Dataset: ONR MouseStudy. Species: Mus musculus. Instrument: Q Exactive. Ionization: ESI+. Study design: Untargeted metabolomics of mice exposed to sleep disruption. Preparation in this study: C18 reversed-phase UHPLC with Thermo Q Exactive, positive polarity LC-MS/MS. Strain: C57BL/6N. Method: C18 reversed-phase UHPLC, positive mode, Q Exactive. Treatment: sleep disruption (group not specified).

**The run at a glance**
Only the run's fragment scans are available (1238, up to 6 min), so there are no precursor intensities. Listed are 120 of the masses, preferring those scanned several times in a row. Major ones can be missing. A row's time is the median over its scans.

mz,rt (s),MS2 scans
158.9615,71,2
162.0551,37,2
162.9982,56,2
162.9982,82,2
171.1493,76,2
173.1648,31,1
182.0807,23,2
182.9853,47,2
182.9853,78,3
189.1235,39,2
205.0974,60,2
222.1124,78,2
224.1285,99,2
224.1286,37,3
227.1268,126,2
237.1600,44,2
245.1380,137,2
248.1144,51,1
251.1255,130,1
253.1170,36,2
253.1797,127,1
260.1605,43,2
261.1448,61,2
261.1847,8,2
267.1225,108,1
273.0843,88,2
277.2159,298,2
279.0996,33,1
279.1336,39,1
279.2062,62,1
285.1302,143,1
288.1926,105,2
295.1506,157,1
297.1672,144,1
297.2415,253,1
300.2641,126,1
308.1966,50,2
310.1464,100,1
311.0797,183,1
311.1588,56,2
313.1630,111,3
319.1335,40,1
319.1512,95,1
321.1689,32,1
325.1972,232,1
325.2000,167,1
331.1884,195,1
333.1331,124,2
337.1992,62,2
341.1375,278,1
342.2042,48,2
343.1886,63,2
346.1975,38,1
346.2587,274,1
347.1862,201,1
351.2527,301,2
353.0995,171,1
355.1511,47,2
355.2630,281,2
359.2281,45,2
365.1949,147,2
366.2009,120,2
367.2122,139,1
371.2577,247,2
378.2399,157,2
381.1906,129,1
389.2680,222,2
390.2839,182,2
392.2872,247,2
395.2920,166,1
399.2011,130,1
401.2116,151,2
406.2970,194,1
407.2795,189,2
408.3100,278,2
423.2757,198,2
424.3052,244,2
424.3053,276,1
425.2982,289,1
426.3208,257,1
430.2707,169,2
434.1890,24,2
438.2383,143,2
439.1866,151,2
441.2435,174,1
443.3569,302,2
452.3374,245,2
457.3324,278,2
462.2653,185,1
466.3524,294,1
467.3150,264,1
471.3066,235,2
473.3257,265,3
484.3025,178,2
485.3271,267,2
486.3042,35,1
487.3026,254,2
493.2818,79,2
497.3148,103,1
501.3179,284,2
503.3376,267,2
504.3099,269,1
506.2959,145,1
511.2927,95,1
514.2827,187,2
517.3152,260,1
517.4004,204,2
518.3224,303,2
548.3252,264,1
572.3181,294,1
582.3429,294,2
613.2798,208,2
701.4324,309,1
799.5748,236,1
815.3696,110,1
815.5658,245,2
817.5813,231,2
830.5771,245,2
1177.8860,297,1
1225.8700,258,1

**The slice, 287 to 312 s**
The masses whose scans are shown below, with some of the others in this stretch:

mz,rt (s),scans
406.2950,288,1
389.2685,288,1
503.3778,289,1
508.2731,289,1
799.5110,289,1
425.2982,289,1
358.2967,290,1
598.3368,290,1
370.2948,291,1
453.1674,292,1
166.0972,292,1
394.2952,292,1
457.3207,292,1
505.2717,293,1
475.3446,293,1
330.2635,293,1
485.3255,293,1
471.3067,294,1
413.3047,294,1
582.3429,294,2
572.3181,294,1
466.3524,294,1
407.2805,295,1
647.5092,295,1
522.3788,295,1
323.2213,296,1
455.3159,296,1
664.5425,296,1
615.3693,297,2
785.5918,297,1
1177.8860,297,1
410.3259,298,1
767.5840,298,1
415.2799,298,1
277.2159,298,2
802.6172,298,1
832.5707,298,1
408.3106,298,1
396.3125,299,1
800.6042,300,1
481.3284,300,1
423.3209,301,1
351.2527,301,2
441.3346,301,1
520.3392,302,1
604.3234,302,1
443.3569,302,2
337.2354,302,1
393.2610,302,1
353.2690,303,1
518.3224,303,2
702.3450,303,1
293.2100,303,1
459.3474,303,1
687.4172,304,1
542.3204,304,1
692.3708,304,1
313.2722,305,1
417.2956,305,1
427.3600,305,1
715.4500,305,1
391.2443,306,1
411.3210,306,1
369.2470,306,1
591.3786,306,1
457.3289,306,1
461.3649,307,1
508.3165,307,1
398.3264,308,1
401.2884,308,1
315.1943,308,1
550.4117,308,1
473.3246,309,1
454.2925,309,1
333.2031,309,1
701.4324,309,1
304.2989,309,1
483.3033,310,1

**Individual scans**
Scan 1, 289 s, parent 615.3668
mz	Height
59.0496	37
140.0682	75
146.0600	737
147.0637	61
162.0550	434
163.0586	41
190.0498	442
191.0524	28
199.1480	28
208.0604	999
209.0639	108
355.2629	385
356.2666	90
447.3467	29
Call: Ion formula probably C34H51N2O8+. Confidence 0.65. Class: Steroids and steroid derivatives.
Annotated peaks:
- 146.0600 = C9H8NO+
- 162.0550 = C9H8NO2+
- 190.0498 = C10H8NO3+
- 208.0604 = C10H10NO4+
- 355.2629 = C24H35O2+

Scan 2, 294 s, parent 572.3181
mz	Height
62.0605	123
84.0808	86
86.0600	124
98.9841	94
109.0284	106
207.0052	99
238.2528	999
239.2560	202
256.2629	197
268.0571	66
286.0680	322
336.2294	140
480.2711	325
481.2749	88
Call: Low-mass fragments fit 86.0600 C4H8NO+, 84.0808 C5H10N+, 62.0605 C2H8NO+. Ranked ion formulas (unconfirmed): C25H51NO11P+, score 0.16.

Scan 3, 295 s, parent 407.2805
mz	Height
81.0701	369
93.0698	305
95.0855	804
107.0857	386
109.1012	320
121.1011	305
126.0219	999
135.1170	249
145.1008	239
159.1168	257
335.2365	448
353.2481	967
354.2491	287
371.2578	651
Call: Likely formula C24H38O5 ([M+H]+, ion C24H39O5+). Confidence 0.94. Class: Steroids and steroid derivatives.
Annotated peaks:
- 81.0701 = C6H9+
- 93.0698 = C7H9+
- 95.0855 = C7H11+
- 107.0857 = C8H11+
- 109.1012 = C8H13+
- 135.1170 = C10H15+
- 145.1008 = C11H13+
- 159.1168 = C12H15+
- 335.2365 = C24H31O+
- 353.2481 = C24H33O2+ (loss of 3 H2O)
- 371.2578 = C24H35O3+ (loss of 2 H2O)

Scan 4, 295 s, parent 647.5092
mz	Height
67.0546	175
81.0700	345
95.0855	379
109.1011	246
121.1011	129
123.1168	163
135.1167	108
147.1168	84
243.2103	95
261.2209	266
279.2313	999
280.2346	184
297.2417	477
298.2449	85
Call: Ion formula probably C36H71O9+. This ion alone may not settle the call. Confidence 0.86.
Annotated peaks:
- 67.0546 = C5H7+
- 81.0700 = C6H9+
- 95.0855 = C7H11+
- 109.1011 = C8H13+
- 123.1168 = C9H15+
- 135.1167 = C10H15+
- 147.1168 = C11H15+
- 243.2103 = C18H27+
- 261.2209 = C18H29O+
- 279.2313 = C18H31O2+
- 297.2417 = C18H33O3+

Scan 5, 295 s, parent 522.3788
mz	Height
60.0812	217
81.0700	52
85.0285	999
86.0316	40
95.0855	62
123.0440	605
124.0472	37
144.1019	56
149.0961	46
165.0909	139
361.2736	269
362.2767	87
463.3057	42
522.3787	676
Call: Likely formula C30H51NO6 ([M+H]+, ion C30H52NO6+). Confidence 0.83. Class: Fatty Acyls.
Ranked candidates for C30H51NO6 [M+H]+:
- 0.13 C[N+](C)(C)CC(CC(=O)[O-])OC(=O)CCCCCCCCCCCCCCCCc1cc(O)cc(O)c1 (in silico)
- 0.04 CC(CCCCCCCCCCCCCCc1cc(O)cc(O)c1)C(=O)OC(CC(=O)[O-])C[N+](C)(C)C (in silico)
- 0.83 not listed
Annotated peaks:
- 60.0812 = C3H10N+
- 81.0700 = C6H9+
- 85.0285 = C4H5O2+
- 95.0855 = C7H11+
- 123.0440 = C7H7O2+
- 144.1019 = C7H14NO2+
- 149.0961 = C10H13O+
- 165.0909 = C10H13O2+
- 361.2736 = C23H37O3+ (loss of C7H15NO3)
- 463.3057 = C27H43O6+ (loss of C3H9N)
- 522.3787 = precursor

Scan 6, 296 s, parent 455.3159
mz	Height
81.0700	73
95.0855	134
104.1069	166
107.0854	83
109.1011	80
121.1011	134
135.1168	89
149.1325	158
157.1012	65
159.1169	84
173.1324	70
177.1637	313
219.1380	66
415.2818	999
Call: Ion formula probably C29H43O4+. Confidence 0.72.
Annotated peaks:
- 81.0700 = C6H9+
- 95.0855 = C7H11+
- 107.0854 = C8H11+
- 109.1011 = C8H13+
- 135.1168 = C10H15+
- 149.1325 = C11H17+
- 157.1012 = C12H13+
- 159.1169 = C12H15+
- 173.1324 = C13H17+
- 177.1637 = C13H21+
- 219.1380 = C14H19O2+
- 415.2818 = C26H39O4+ (loss of C3H4)

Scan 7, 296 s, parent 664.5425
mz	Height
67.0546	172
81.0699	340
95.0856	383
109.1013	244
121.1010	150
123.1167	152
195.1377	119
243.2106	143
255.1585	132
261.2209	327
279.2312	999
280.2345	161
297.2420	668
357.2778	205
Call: Low-mass fragments fit 123.1167 C9H15+, 109.1013 C8H13+, 95.0856 C7H11+, 81.0699 C6H9+, 67.0546 C5H7+.

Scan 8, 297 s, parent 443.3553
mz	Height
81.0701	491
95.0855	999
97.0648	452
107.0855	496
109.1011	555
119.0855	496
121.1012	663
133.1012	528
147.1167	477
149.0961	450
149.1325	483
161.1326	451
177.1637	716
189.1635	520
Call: Likely formula C29H46O3 ([M+H]+, ion C29H47O3+). Confidence 0.86.
Annotated peaks:
- 81.0701 = C6H9+
- 95.0855 = C7H11+
- 97.0648 = C6H9O+
- 107.0855 = C8H11+
- 109.1011 = C8H13+
- 119.0855 = C9H11+
- 133.1012 = C10H13+
- 147.1167 = C11H15+
- 149.0961 = C10H13O+
- 149.1325 = C11H17+
- 161.1326 = C12H17+
- 177.1637 = C13H21+
- 189.1635 = C14H21+

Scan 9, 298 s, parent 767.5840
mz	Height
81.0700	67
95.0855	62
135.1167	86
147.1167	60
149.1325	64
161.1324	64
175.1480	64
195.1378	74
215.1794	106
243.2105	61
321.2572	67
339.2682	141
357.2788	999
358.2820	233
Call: Tentatively CC(CCC(=O)OC1CCC2(C)C(CCC3C2CC(O)C2(C)C(C(C)CCC(=O)O)CCC32)C1)C1CCC2C3CCC4CC(O)CCC4(C)C3CC(O)C12C or a related isomer (C48H78O7, [M+H]+). Confidence 0.51. Class: Steroids and steroid derivatives.
Annotated peaks:
- 81.0700 = C6H9+
- 95.0855 = C7H11+
- 135.1167 = C10H15+
- 147.1167 = C11H15+
- 149.1325 = C11H17+
- 161.1324 = C12H17+
- 175.1480 = C13H19+
- 195.1378 = C12H19O2+
- 215.1794 = C16H23+
- 243.2105 = C18H27+
- 321.2572 = C24H33+
- 339.2682 = C24H35O+
- 357.2788 = C24H37O2+

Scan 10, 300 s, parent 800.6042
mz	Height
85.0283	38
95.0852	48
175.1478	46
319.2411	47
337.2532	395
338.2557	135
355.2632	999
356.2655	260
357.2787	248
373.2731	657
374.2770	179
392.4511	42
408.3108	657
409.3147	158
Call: Ion formula probably C48H82NO8+. This ion alone may not settle the call. Confidence 0.76.
Annotated peaks:
- 95.0852 = C7H11+
- 175.1478 = C13H19+
- 319.2411 = C24H31+
- 337.2532 = C24H33O+
- 355.2632 = C24H35O2+
- 357.2787 = C24H37O2+
- 373.2731 = C24H37O3+
- 408.3108 = C24H42NO4+

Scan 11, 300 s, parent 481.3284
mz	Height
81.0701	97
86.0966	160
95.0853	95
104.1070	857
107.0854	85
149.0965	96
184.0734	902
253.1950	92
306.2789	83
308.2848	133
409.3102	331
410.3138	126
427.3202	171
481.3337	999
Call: Low-mass fragments fit 149.0965 C10H13O+, 107.0854 C8H11+, 104.1070 C5H14NO+, 95.0853 C7H11+, 86.0966 C5H12N+, 81.0701 C6H9+.

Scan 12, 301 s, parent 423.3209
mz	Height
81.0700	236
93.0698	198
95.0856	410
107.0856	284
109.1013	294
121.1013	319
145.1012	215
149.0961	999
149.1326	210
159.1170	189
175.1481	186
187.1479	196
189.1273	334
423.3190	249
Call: Ion formula probably C24H43N2O4+. This spectrum alone may not be enough to confirm it. Confidence 0.58.
Annotated peaks:
- 81.0700 = C6H9+
- 93.0698 = C7H9+
- 95.0856 = C7H11+
- 107.0856 = C8H11+
- 109.1013 = C8H13+
- 145.1012 = C11H13+
- 149.0961 = C10H13O+
- 149.1326 = C11H17+
- 159.1170 = C12H15+
- 175.1481 = C13H19+
- 187.1479 = C14H19+
- 189.1273 = C13H17O+
- 423.3190 = precursor

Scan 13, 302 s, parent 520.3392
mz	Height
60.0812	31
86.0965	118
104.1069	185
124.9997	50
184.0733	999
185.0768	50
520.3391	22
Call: LPC 18:2, C26H50NO7P, [M+H]+; lysophosphatidylcholine by its class-specific fragments.
Annotated peaks:
- 86.0965 = C5H12N+
- 104.1069 = C5H14NO+
- 124.9997 = C2H6O4P+
- 184.0733 = C5H15NO4P+
- 520.3391 = precursor

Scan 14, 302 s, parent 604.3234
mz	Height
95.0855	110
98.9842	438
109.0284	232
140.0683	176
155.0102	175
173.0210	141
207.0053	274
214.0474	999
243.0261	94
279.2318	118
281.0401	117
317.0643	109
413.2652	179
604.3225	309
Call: Likely formula C34H47NO7 ([M+Na]+, ion C34H47NNaO7+). This scan alone may not settle the call. Confidence 0.76.
Ranked candidates for C34H47NO7 [M+Na]+:
- 0.14 CC(CCC(=O)O)C1CCC2C3C(O)CC4CC(OC(=O)CC5C(=O)Nc6ccccc65)CCC4(C)C3CC(O)C12C (in silico)
- 0.86 not listed
Annotated peaks:
- 95.0855 = C7H11+
- 109.0284 = C6H5O2+
- 140.0683 = C5H11NNaO2+
- 173.0210 = C8H6NaO3+
- 214.0474 = C10H9NNaO3+
- 243.0261 = C11H8NaO5+
- 279.2318 = C18H31O2+
- 413.2652 = C24H38NaO4+ (loss of C10H9NO3)
- 604.3225 = precursor

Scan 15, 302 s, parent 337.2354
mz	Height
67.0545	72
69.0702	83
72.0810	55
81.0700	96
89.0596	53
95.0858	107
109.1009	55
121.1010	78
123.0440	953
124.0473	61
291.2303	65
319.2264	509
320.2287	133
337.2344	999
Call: Neutral losses: H2O to 319.2264. Ranked ion formulas (unconfirmed): C20H33O4+, score 0.90. Under C20H33O4+: assigned ions: 319.2264 C20H31O3+, 291.2303 C19H31O2+, 123.0440 C7H7O2+, 109.1009 C8H13+, 95.0858 C7H11+, 81.0700 C6H9+, 69.0702 C5H9+, 67.0545 C5H7+.

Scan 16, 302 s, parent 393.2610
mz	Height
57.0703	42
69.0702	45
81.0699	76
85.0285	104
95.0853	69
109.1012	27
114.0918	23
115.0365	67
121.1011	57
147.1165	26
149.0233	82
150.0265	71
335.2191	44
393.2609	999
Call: Ion formula probably C23H37O5+. This scan alone may not settle the call. Confidence 0.75.
Annotated peaks:
- 57.0703 = C4H9+
- 69.0702 = C5H9+
- 81.0699 = C6H9+
- 85.0285 = C4H5O2+
- 95.0853 = C7H11+
- 109.1012 = C8H13+
- 147.1165 = C11H15+
- 149.0233 = C8H5O3+
- 393.2609 = precursor

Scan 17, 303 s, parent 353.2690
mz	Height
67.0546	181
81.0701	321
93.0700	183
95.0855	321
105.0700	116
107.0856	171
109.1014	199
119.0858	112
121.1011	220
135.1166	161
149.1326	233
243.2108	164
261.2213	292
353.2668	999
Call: A weak lead: MG 18:3, C21H36O4, [M+H]+. Confidence 0.57.
Annotated peaks:
- 67.0546 = C5H7+
- 81.0701 = C6H9+
- 93.0700 = C7H9+
- 95.0855 = C7H11+
- 105.0700 = C8H9+
- 107.0856 = C8H11+
- 109.1014 = C8H13+
- 119.0858 = C9H11+
- 135.1166 = C10H15+
- 149.1326 = C11H17+
- 243.2108 = C18H27+
- 261.2213 = C18H29O+ (loss of C3H8O3)
- 353.2668 = precursor

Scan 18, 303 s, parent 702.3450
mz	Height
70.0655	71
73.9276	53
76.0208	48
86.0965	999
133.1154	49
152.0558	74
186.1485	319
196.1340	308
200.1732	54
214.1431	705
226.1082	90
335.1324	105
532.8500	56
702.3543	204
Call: Low-mass fragments fit 86.0965 C5H12N+, 70.0655 C4H8N+. Ranked ion formulas (unconfirmed): C35H53NNaO12+, score 0.14.

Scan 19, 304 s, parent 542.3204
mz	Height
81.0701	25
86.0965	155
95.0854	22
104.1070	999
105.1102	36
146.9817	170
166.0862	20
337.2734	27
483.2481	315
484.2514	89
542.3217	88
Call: Appears at about the same time as scan 13, and the two masses fit one molecule, C26H50NO7P, as [M+H]+ there and [M+Na]+ here. The ion is then C26H50NNaO7P+.
Annotated peaks:
- 86.0965 = C5H12N+
- 104.1070 = C5H14NO+
- 146.9817 = C2H5NaO4P+
- 483.2481 = C23H41NaO7P+ (loss of C3H9N)
- 542.3217 = precursor

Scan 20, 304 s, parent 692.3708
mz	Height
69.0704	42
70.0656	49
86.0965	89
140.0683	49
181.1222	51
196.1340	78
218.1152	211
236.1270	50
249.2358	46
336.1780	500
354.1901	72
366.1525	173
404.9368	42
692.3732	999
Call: Ion formula probably C33H55N3NaO11+. Confidence 0.55. Class: Peptidomimetics.
Ranked candidates for C33H55N3O11 [M+Na]+:
- 0.08 CC(C)C1OC(=O)C(C(C)C)N(C)C(=O)C(C(C)C)OC(=O)C(C(C)C(=O)O)N(C)C(=O)C(C(C)C)OC(=O)C(C(C)C)N(C)C1=O (in silico)
- 0.06 CC(C)C1OC(=O)C(C(C)C)N(C)C(=O)C(C(C)C)OC(=O)C(C(C)C)N(C)C(=O)C(C(C)C(=O)O)OC(=O)C(C(C)C)N(C)C1=O (in silico)
- 0.86 not listed
Annotated peaks:
- 69.0704 = C5H9+
- 70.0656 = C4H8N+
- 86.0965 = C5H12N+
- 140.0683 = C5H11NNaO2+
- 181.1222 = C11H17O2+
- 196.1340 = C11H18NO2+
- 218.1152 = C11H17NNaO2+
- 692.3732 = precursor

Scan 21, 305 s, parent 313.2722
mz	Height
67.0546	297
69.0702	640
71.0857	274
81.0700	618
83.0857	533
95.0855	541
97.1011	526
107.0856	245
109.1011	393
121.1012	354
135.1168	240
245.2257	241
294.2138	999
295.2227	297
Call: Composition C19H37O3+; not identified further. Confidence 1.00.
Annotated peaks:
- 67.0546 = C5H7+
- 69.0702 = C5H9+
- 71.0857 = C5H11+
- 81.0700 = C6H9+
- 83.0857 = C6H11+
- 95.0855 = C7H11+
- 97.1011 = C7H13+
- 107.0856 = C8H11+
- 109.1011 = C8H13+
- 135.1168 = C10H15+
- 245.2257 = C18H29+

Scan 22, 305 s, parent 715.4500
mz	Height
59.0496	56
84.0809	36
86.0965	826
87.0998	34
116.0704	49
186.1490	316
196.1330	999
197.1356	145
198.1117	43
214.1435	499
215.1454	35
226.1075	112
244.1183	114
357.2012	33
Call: Low-mass fragments fit 86.0965 C5H12N+, 59.0496 C3H7O+.

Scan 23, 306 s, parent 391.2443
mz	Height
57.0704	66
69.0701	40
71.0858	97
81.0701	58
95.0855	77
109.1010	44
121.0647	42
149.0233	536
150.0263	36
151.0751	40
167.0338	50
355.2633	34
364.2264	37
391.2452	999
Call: Likely formula C21H36O5 ([M+Na]+, ion C21H36NaO5+). This scan alone may not settle the call. Confidence 0.88.
Annotated peaks:
- 57.0704 = C4H9+
- 69.0701 = C5H9+
- 71.0858 = C5H11+
- 81.0701 = C6H9+
- 95.0855 = C7H11+
- 109.1010 = C8H13+
- 121.0647 = C8H9O+
- 149.0233 = C8H5O3+
- 151.0751 = C9H11O2+
- 167.0338 = C8H7O4+
- 391.2452 = precursor

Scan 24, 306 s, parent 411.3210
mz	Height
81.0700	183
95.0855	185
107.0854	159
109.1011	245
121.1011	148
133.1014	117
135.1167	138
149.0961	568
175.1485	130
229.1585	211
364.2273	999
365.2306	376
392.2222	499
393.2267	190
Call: Low-mass fragments fit 135.1167 C10H15+, 133.1014 C10H13+, 109.1011 C8H13+, 107.0854 C8H11+, 95.0855 C7H11+, 81.0700 C6H9+.

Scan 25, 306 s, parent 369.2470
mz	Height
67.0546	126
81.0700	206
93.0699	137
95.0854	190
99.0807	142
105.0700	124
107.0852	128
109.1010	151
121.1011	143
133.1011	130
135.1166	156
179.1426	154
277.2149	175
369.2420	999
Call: Low-mass fragments fit 135.1166 C10H15+, 133.1011 C10H13+, 109.1010 C8H13+, 107.0852 C8H11+, 105.0700 C8H9+, 95.0854 C7H11+, 93.0699 C7H9+, 81.0700 C6H9+, 67.0546 C5H7+.

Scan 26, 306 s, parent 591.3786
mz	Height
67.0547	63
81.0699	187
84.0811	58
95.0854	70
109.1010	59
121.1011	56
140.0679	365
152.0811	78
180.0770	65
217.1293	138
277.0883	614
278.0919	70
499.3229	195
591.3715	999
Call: Low-mass fragments fit 152.0811 C7H10N3O+, 109.1010 C8H13+, 95.0854 C7H11+, 84.0811 C5H10N+, 81.0699 C6H9+, 67.0547 C5H7+.

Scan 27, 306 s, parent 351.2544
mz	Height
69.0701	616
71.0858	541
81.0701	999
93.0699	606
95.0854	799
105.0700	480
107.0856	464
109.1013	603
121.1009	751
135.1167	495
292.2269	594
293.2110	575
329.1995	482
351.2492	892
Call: A weak lead: MG 18:3;O, C21H36O5, [M+H-H2O]+. Confidence 0.61.
Annotated peaks:
- 69.0701 = C5H9+
- 71.0858 = C5H11+
- 81.0701 = C6H9+
- 93.0699 = C7H9+
- 95.0854 = C7H11+
- 105.0700 = C8H9+
- 107.0856 = C8H11+
- 109.1013 = C8H13+
- 135.1167 = C10H15+
- 293.2110 = C18H29O3+ (loss of C3H6O)
- 351.2492 = precursor

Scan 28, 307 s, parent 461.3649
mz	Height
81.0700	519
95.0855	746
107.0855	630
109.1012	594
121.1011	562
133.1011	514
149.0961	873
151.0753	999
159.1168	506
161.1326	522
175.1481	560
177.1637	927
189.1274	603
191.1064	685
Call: Likely formula C29H48O4 ([M+H]+, ion C29H49O4+). Confidence 0.76.
Annotated peaks:
- 81.0700 = C6H9+
- 95.0855 = C7H11+
- 107.0855 = C8H11+
- 109.1012 = C8H13+
- 133.1011 = C10H13+
- 149.0961 = C10H13O+
- 151.0753 = C9H11O2+
- 159.1168 = C12H15+
- 161.1326 = C12H17+
- 175.1481 = C13H19+
- 177.1637 = C13H21+
- 189.1274 = C13H17O+
- 191.1064 = C12H15O2+

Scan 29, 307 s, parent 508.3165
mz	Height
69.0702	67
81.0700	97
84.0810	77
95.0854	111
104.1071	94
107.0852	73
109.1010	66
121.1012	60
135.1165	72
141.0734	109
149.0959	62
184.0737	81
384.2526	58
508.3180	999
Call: Low-mass fragments fit 135.1165 C10H15+, 109.1010 C8H13+, 107.0852 C8H11+, 104.1071 C5H14NO+, 95.0854 C7H11+, 84.0810 C5H10N+, 81.0700 C6H9+, 69.0702 C5H9+.

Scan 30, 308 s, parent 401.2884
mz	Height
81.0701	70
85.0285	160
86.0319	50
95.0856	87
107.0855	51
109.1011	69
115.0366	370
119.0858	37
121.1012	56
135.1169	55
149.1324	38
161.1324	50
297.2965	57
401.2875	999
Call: Ion formula probably C20H42NaO6+. This scan alone may not settle the call. Confidence 0.70.
Annotated peaks:
- 81.0701 = C6H9+
- 85.0285 = C4H5O2+
- 95.0856 = C7H11+
- 107.0855 = C8H11+
- 109.1011 = C8H13+
- 115.0366 = C3H8NaO3+
- 119.0858 = C9H11+
- 135.1169 = C10H15+
- 149.1324 = C11H17+
- 161.1324 = C12H17+
- 401.2875 = precursor

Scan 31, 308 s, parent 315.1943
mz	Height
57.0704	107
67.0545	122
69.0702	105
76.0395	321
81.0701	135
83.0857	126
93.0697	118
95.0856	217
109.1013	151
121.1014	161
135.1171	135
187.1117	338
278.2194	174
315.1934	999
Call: Likely formula C20H26O3 ([M+H]+, ion C20H27O3+). Confidence 0.80.
Ranked candidates for C20H26O3 [M+H]+:
- 0.15 CC(C)c1ccc2c(c1)C(=O)CC1C(C)(C(=O)O)CCCC21C
- 0.05 CC(C)c1ccc2c(c1)C(=O)CC1C(C)(OC=O)CCCC21C
- 0.80 not listed
Annotated peaks:
- 57.0704 = C4H9+
- 67.0545 = C5H7+
- 69.0702 = C5H9+
- 81.0701 = C6H9+
- 83.0857 = C6H11+
- 93.0697 = C7H9+
- 95.0856 = C7H11+
- 109.1013 = C8H13+
- 135.1171 = C10H15+ (loss of C10H12O3)
- 187.1117 = C13H15O+ (loss of C7H12O2)
- 315.1934 = precursor

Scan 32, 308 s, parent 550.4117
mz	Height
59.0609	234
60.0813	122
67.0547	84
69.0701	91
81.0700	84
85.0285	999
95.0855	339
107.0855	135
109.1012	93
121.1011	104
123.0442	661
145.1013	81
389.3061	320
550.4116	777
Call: Likely formula C32H55NO6 ([M+H]+, ion C32H56NO6+). This scan alone may not settle the call. Confidence 0.81.
Ranked candidates for C32H55NO6 [M+H]+:
- 0.18 C[N+](C)(C)CC(CC(=O)[O-])OC(=O)CCCCCCCCCCCCCCCCCCc1cc(O)cc(O)c1 (in silico)
- 0.82 not listed
Annotated peaks:
- 60.0813 = C3H10N+
- 67.0547 = C5H7+
- 69.0701 = C5H9+
- 81.0700 = C6H9+
- 85.0285 = C4H5O2+
- 95.0855 = C7H11+
- 107.0855 = C8H11+
- 109.1012 = C8H13+
- 123.0442 = C7H7O2+
- 145.1013 = C11H13+
- 389.3061 = C25H41O3+ (loss of C7H15NO3)
- 550.4116 = precursor

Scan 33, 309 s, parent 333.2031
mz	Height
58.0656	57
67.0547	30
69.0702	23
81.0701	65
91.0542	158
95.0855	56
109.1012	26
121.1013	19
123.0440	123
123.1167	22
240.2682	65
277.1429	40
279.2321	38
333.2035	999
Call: Ion formula probably C18H30NaO4+. Confidence 0.58.
Annotated peaks:
- 67.0547 = C5H7+
- 69.0702 = C5H9+
- 81.0701 = C6H9+
- 91.0542 = C7H7+
- 95.0855 = C7H11+
- 109.1012 = C8H13+
- 123.0440 = C7H7O2+
- 123.1167 = C9H15+
- 333.2035 = precursor

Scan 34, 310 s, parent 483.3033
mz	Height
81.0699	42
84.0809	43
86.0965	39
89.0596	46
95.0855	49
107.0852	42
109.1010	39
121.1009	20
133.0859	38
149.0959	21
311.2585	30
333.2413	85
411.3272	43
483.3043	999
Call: Low-mass fragments fit 109.1010 C8H13+, 107.0852 C8H11+, 95.0855 C7H11+, 89.0596 C4H9O2+, 86.0965 C5H12N+, 84.0809 C5H10N+, 81.0699 C6H9+.

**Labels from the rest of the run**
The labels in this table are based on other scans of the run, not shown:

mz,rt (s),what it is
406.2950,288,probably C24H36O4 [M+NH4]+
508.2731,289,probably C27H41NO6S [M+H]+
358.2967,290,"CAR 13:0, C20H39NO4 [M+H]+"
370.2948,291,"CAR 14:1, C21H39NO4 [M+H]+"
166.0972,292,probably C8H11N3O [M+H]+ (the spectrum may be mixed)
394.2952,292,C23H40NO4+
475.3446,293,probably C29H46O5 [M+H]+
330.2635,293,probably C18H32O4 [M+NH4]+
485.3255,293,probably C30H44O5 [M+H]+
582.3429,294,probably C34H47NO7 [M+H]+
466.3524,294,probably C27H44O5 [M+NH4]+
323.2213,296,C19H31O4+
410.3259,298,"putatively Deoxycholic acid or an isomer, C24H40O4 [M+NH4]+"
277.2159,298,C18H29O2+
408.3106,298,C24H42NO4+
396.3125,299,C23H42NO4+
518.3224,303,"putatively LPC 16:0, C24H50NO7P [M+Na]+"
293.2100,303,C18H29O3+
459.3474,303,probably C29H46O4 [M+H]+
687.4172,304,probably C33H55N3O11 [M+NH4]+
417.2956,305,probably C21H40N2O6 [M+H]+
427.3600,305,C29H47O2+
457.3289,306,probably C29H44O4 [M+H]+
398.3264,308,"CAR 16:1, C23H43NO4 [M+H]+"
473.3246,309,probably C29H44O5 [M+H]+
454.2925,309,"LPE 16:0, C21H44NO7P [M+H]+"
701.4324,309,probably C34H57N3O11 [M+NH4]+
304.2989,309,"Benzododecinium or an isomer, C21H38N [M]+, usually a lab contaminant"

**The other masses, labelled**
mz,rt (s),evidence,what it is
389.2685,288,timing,probably [M+H]+ of the molecule that gives 406.2950 (C24H36O4)
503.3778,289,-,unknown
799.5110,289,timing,probably [2M+Na]+ of the molecule that gives 406.2950 (C24H36O4)
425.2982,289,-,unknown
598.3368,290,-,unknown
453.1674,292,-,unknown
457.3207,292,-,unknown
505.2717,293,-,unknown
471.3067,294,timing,probably [M+Na]+ of the molecule that gives 466.3524 (C27H44O5)
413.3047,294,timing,probably [M+H-2H2O]+ of the molecule that gives 466.3524 (C27H44O5)
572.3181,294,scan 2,unknown
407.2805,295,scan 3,probably C24H38O5 [M+H]+
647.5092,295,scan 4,tentatively C36H71O9+
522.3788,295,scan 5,probably C30H51NO6 [M+H]+
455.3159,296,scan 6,tentatively C29H43O4+
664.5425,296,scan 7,unknown
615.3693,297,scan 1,tentatively C34H51N2O8+
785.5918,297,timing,probably [2M+H]+ of the molecule that gives 410.3259 (putatively Deoxycholic acid or an isomer)
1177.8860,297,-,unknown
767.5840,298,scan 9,"tentatively CC(CCC(=O)OC1CCC2(C)C(CCC3C2CC(O)C2(C)C(C(C)CCC(=O)O)CCC32)C1)C1CCC2C3CCC4CC(O)CCC4(C)C3CC(O)C12C or an isomer, C48H78O7 [M+H]+"
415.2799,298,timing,probably [M+Na]+ of the molecule that gives 410.3259 (putatively Deoxycholic acid or an isomer)
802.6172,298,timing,probably [2M+NH4]+ of the molecule that gives 410.3259 (putatively Deoxycholic acid or an isomer)
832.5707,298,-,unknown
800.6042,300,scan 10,tentatively C48H82NO8+
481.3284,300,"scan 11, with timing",probably [M+Na]+ of the molecule that gives 459.3474 (C29H46O4)
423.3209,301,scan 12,tentatively C24H43N2O4+
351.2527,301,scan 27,"tentatively MG 18:3;O, C21H36O5 [M+H-H2O]+"
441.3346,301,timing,probably [M+H-H2O]+ of the molecule that gives 459.3474 (C29H46O4)
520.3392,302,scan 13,"LPC 18:2, C26H50NO7P [M+H]+"
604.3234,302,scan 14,probably C34H47NO7 [M+Na]+
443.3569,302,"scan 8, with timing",probably [M+H-H2O]+ of the molecule that gives 461.3649 (C29H48O4)
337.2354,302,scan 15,unknown
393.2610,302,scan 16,tentatively C23H37O5+
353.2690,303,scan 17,"tentatively MG 18:3, C21H36O4 [M+H]+"
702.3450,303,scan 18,unknown
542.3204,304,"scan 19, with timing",probably [M+Na]+ of the molecule that gives 520.3392 (LPC 18:2)
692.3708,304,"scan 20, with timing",probably [M+Na]+ of the molecule that gives 687.4172 (C33H55N3O11)
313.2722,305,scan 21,C19H37O3+
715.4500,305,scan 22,unknown
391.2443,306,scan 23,probably C21H36O5 [M+Na]+
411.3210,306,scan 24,unknown
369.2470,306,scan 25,unknown
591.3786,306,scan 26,unknown
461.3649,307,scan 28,probably C29H48O4 [M+H]+
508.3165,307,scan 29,unknown
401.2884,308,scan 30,tentatively C20H42NaO6+
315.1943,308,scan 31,probably C20H26O3 [M+H]+
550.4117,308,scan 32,probably C32H55NO6 [M+H]+
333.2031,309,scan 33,tentatively C18H30NaO4+
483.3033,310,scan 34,unknown

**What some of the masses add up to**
- At 288 s, 3 masses probably come from one molecule, C24H36O4: 406.2950 [M+NH4]+, 389.2685 [M+H]+ and 799.5110 [2M+Na]+.
- At 294 s, 3 masses probably come from one molecule, C27H44O5: 466.3524 [M+NH4]+, 471.3067 [M+Na]+ and 413.3047 [M+H-2H2O]+.
- At 298 s, 4 masses probably come from one molecule, putatively Deoxycholic acid or an isomer (C24H40O4): 410.3259 [M+NH4]+, 415.2799 [M+Na]+, 785.5918 [2M+H]+ and 802.6172 [2M+NH4]+.
- At 302 s, 2 masses probably come from one molecule, LPC 18:2 (C26H50NO7P): 520.3392 [M+H]+ and 542.3204 [M+Na]+.
- At 303 s, 3 masses probably come from one molecule, C29H46O4: 459.3474 [M+H]+, 481.3284 [M+Na]+ and 441.3346 [M+H-H2O]+.
- At 304 s, 2 masses probably come from one molecule, C33H55N3O11: 687.4172 [M+NH4]+ and 692.3708 [M+Na]+.
- At 307 s, 2 masses probably come from one molecule, C29H48O4: 461.3649 [M+H]+ and 443.3569 [M+H-H2O]+.